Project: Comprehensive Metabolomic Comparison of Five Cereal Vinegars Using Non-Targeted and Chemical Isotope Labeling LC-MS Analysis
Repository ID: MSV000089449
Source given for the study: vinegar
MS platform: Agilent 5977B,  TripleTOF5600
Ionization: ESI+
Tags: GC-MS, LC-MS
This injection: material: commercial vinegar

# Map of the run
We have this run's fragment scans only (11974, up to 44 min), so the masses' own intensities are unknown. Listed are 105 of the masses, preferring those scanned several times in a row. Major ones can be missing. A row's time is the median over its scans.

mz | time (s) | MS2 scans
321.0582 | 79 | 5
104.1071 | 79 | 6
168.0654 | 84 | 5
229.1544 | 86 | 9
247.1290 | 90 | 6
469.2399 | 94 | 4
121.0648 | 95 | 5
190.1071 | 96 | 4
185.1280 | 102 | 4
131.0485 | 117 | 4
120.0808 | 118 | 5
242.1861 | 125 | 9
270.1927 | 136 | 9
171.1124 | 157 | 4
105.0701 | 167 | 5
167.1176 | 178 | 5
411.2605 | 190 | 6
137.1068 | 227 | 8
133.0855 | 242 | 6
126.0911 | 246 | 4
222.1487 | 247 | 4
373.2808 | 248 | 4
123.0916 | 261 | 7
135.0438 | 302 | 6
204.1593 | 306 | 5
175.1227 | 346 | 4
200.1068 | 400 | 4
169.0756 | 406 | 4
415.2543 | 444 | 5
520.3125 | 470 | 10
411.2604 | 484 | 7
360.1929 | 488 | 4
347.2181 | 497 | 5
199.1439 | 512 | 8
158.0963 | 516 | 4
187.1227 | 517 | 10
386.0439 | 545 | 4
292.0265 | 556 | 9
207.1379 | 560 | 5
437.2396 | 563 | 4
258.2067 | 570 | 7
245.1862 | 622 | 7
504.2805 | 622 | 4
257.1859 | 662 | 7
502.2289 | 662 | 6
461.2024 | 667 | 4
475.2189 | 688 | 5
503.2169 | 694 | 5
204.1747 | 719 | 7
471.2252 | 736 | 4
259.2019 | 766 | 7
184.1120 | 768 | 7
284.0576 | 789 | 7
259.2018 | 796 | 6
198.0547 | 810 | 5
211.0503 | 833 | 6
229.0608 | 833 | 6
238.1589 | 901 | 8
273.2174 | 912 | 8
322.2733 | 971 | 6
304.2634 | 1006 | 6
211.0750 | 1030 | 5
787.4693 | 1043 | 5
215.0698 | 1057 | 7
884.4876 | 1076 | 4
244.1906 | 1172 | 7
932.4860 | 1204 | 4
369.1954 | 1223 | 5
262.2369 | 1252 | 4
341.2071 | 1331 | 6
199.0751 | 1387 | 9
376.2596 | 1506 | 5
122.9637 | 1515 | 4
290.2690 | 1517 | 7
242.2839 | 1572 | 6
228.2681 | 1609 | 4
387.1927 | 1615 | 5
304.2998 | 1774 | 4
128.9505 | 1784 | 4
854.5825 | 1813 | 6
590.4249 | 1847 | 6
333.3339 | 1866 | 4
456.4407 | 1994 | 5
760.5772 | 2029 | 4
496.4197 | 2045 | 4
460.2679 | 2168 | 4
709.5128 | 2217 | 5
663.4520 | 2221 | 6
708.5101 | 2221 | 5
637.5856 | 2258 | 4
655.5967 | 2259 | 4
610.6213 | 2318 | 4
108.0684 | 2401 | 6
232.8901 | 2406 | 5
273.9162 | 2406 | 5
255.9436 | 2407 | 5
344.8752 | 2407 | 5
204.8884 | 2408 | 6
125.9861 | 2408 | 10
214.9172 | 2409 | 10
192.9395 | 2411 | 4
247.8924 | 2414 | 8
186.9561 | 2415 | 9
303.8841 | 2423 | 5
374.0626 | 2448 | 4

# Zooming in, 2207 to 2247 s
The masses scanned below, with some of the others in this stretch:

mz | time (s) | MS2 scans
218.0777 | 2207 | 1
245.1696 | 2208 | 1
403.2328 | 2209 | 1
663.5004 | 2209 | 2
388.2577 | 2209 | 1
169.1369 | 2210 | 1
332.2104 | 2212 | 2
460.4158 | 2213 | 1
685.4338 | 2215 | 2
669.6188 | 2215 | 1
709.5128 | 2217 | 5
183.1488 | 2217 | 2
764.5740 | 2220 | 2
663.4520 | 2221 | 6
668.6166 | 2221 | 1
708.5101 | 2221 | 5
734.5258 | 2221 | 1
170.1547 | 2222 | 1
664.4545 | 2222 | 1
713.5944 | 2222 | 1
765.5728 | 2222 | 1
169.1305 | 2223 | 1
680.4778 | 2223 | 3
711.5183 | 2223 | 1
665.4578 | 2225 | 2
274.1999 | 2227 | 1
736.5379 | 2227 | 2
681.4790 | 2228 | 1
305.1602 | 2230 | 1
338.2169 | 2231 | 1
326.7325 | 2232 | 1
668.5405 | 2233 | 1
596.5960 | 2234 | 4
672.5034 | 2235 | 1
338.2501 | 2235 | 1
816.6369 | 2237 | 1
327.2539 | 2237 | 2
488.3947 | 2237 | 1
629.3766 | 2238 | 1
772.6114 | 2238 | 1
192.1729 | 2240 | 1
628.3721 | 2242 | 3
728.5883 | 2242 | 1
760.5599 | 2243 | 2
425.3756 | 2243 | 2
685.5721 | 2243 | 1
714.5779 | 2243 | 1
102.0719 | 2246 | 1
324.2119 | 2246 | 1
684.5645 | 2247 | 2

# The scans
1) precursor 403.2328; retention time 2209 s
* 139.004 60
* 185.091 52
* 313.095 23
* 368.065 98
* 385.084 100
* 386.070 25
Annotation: Best ion formula, uncertain: C20H35O8+.

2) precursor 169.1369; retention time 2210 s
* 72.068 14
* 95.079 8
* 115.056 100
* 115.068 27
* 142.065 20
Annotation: No confident match or formula.

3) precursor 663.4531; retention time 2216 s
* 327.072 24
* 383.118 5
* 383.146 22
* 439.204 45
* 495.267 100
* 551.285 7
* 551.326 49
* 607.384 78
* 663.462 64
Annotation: [M+H]+ of Tris(2,4-di-tert-butylphenyl)phosphate (C42H63O4P); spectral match. CC(C)(C)c1ccc(OP(=O)(Oc2ccc(C(C)(C)C)cc2C(C)(C)C)Oc2ccc(C(C)(C)C)cc2C(C)(C)C)c(C(C)(C)C)c1. Class: Organic acids and derivatives / Organic phosphoric acids and derivatives.
Peak assignments:
439.204 = C26H32O4P+
495.267 = C30H40O4P+
551.326 = C34H48O4P+
663.462 = C42H64O4P+ (precursor)

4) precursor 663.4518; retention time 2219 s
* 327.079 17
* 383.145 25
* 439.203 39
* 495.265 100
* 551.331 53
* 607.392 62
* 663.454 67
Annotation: C42H63O4P, seen as [M+H]+. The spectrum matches Tris(2,4-di-tert-butylphenyl)phosphate, CC(C)(C)c1ccc(OP(=O)(Oc2ccc(C(C)(C)C)cc2C(C)(C)C)Oc2ccc(C(C)(C)C)cc2C(C)(C)C)c(C(C)(C)C)c1 (MSI level 2). (Organic acids and derivatives / Organic phosphoric acids and derivatives).
Peak assignments:
439.203 = C26H32O4P+
495.265 = C30H40O4P+
551.331 = C34H48O4P+
607.392 = C38H56O4P+
663.454 = C42H64O4P+ (precursor)

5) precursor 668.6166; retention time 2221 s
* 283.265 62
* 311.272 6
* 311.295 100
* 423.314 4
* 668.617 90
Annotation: Ion formula C41H82NO5+; adduct and structure open.
Peak assignments:
283.265 = C18H35O2+
311.272 = C23H35+
311.295 = C20H39O2+
668.617 = C41H82NO5+ (precursor)

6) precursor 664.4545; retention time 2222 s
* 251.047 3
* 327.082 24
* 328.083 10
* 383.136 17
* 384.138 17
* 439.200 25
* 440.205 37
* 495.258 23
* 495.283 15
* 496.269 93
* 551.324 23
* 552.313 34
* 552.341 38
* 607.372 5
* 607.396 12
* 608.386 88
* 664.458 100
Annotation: Ion formula C42H64O4P+; adduct and structure open. What was isolated is the M+1 isotope of that ion.

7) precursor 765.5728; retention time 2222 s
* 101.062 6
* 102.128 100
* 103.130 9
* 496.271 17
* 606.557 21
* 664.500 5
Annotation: Tentatively the lipid PS O-34:1 (C40H78NO9P, [M+NH4]+).
Peak assignments:
102.128 = C6H16N+
606.557 = C35H77NO4P+

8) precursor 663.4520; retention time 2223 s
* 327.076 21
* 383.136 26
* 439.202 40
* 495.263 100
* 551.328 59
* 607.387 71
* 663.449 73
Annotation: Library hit: Tris(2,4-di-tert-butylphenyl)phosphate; C42H63O4P; [M+H]+; CC(C)(C)c1ccc(OP(=O)(Oc2ccc(C(C)(C)C)cc2C(C)(C)C)Oc2ccc(C(C)(C)C)cc2C(C)(C)C)c(C(C)(C)C)c1.
Peak assignments:
439.202 = C26H32O4P+
495.263 = C30H40O4P+
551.328 = C34H48O4P+
663.449 = C42H64O4P+ (precursor)

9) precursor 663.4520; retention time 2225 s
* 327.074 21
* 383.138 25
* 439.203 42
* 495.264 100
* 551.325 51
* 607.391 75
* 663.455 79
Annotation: [M+H]+ of Tris(2,4-di-tert-butylphenyl)phosphate (C42H63O4P); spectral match. CC(C)(C)c1ccc(OP(=O)(Oc2ccc(C(C)(C)C)cc2C(C)(C)C)Oc2ccc(C(C)(C)C)cc2C(C)(C)C)c(C(C)(C)C)c1. (Organic phosphoric acids and derivatives).
Peak assignments:
439.203 = C26H32O4P+
495.264 = C30H40O4P+
551.325 = C34H48O4P+
607.391 = C38H56O4P+
663.455 = C42H64O4P+ (precursor)

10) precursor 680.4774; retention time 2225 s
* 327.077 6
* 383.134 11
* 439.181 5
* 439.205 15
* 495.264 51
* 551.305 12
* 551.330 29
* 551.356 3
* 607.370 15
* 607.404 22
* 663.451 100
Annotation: Comes out with scan 3, and together they fit one molecule, C42H63O4P, as [M+H]+ there and [M+NH4]+ here. Likely Tris(2,4-di-tert-butylphenyl)phosphate, CC(C)(C)c1ccc(OP(=O)(Oc2ccc(C(C)(C)C)cc2C(C)(C)C)Oc2ccc(C(C)(C)C)cc2C(C)(C)C)c(C(C)(C)C)c1 (C42H63O4P, [M+NH4]+).
Structure candidates for C42H63O4P [M+NH4]+, most likely first:
0.72 Tris(2,4-di-tert-butylphenyl)phosphate, CC(C)(C)c1ccc(OP(=O)(Oc2ccc(C(C)(C)C)cc2C(C)(C)C)Oc2ccc(C(C)(C)C)cc2C(C)(C)C)c(C(C)(C)C)c1
0.28 something else
Peak assignments:
327.077 = C18H16O4P+
439.205 = C26H32O4P+
495.264 = C30H40O4P+
551.330 = C34H48O4P+
663.451 = C42H64O4P+

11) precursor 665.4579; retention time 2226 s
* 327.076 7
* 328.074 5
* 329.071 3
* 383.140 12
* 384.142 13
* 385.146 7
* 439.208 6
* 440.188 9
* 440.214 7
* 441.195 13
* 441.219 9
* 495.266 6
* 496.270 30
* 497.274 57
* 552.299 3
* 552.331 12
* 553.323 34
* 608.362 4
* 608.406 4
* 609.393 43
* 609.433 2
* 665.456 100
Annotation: Best ion formula, uncertain: C42H64O4P+. What was isolated is the M+2 isotope of that ion.

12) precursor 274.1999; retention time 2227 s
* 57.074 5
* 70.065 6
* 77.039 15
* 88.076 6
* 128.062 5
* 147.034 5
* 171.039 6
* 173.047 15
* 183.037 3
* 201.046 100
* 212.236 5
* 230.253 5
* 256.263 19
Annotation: Small ions: 88.076 C4H10NO+, 70.065 C4H8N+.

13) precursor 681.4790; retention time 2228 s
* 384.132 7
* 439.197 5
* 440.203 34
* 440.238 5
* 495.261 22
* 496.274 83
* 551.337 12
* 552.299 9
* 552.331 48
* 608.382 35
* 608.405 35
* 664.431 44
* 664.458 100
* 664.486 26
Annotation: Best ion formula, uncertain: C42H67NO4P+. What was isolated is the M+1 isotope of that ion.

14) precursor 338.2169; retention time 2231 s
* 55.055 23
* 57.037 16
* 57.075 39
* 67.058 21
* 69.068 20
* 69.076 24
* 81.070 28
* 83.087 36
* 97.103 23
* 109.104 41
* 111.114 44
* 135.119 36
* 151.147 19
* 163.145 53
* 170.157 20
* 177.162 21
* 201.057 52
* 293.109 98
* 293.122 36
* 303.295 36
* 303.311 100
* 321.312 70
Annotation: Best ion formula, uncertain: C15H32NO7+. The call may need more than this one scan. Some main peaks are unassigned, so the spectrum may be mixed.

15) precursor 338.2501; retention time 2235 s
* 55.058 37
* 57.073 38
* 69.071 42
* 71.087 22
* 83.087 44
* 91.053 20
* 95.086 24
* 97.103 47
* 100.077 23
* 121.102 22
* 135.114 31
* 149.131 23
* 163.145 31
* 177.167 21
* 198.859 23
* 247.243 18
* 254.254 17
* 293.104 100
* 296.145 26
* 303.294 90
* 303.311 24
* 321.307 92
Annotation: Small ions: 121.102 C9H13+, 100.077 C5H10NO+, 95.086 C7H11+, 83.087 C6H11+, 69.071 C5H9+.

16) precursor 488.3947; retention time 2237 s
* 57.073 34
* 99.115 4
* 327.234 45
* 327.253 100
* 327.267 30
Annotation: Best ion formula, uncertain: C27H54NO6+.

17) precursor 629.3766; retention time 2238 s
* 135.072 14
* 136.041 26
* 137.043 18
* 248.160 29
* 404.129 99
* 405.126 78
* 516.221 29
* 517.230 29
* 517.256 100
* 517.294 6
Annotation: Ion formula C38H50N3O5+; adduct and structure open. What was isolated is the M+1 isotope of that ion.

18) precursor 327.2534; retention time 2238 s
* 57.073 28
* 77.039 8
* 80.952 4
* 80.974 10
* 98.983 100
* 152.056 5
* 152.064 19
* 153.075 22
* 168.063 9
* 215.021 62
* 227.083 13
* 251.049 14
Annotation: Best ion formula, uncertain: C19H35O4+. The call may need more than this one scan. Some main peaks are unassigned, so the spectrum may be mixed.

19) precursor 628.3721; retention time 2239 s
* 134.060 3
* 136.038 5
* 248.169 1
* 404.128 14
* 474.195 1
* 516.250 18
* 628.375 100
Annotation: [M+H]+ of Bemotrizinol (C38H49N3O5); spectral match. CCCCC(CC)COc1ccc(-c2nc(-c3ccc(OC)cc3)nc(-c3ccc(OCC(CC)CCCC)cc3O)n2)c(O)c1 Regioisomers cannot be ruled out by MS2.
Peak assignments:
134.060 = C8H8NO+
404.128 = C22H18N3O5+
516.250 = C30H34N3O5+
628.375 = C38H50N3O5+ (precursor)

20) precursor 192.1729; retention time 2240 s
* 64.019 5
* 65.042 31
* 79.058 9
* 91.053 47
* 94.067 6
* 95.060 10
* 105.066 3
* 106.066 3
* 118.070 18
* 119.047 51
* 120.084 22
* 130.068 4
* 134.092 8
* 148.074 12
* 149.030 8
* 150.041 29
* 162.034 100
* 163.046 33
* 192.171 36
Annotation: Unassigned.

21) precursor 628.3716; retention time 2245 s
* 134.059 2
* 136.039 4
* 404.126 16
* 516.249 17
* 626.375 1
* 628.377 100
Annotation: [M+H]+ of C38H49N3O5: Bemotrizinol, CCCCC(CC)COc1ccc(-c2nc(-c3ccc(OC)cc3)nc(-c3ccc(OCC(CC)CCCC)cc3O)n2)c(O)c1. Likely class: Phenol ethers.
Structure candidates for C38H49N3O5 [M+H]+, most likely first:
0.94 Bemotrizinol, CCCCC(CC)COc1ccc(-c2nc(-c3ccc(OC)cc3)nc(-c3ccc(OCC(CC)CCCC)cc3O)n2)c(O)c1
0.06 something else
Peak assignments:
136.039 = C7H6NO2+
404.126 = C22H18N3O5+
516.249 = C30H34N3O5+

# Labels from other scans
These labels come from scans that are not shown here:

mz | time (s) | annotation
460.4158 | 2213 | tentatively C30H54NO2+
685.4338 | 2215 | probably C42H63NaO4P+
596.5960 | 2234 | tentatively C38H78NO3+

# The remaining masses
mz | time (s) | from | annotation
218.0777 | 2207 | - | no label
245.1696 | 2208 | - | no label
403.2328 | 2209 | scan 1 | tentatively C20H35O8+
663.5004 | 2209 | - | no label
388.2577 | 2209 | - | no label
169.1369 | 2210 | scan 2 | no label
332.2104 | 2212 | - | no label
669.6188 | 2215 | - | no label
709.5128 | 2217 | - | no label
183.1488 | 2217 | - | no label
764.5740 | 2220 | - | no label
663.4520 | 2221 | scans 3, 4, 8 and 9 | putatively Tris(2,4-di-tert-butylphenyl)phosphate, C42H63O4P [M+H]+, usually a lab contaminant
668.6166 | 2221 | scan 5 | C41H82NO5+
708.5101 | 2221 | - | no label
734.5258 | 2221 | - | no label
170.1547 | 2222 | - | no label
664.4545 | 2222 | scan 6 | perhaps an isotope peak of C42H64O4P+
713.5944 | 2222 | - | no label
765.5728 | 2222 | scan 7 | tentatively PS O-34:1, C40H78NO9P [M+NH4]+
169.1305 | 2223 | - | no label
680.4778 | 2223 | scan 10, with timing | probably [M+NH4]+ of the molecule that gives 663.4520 (putatively Tris(2,4-di-tert-butylphenyl)phosphate), usually a lab contaminant
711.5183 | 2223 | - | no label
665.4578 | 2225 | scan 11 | perhaps an isotope peak of C42H64O4P+
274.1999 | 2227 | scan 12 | no label
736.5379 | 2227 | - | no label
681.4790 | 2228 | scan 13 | perhaps an isotope peak of C42H67NO4P+
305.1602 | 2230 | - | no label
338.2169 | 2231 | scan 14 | tentatively C15H32NO7+ (the spectrum may be mixed)
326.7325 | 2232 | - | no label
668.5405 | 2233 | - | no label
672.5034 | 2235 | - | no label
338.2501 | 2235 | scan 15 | no label
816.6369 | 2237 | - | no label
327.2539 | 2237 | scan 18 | tentatively C19H35O4+ (the spectrum may be mixed)
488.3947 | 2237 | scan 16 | tentatively C27H54NO6+
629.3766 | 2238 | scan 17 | perhaps an isotope peak of C38H50N3O5+
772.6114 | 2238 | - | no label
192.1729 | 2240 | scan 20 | no label
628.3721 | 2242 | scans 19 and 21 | putatively Bemotrizinol, C38H49N3O5 [M+H]+, usually a lab contaminant
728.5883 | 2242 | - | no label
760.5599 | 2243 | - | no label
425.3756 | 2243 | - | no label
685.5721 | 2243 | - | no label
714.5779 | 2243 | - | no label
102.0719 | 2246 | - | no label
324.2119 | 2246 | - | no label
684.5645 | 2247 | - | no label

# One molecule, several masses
- At 2221 s, 2 masses probably come from one molecule, putatively Tris(2,4-di-tert-butylphenyl)phosphate (C42H63O4P), usually a lab contaminant: 663.4520 [M+H]+ and 680.4778 [M+NH4]+.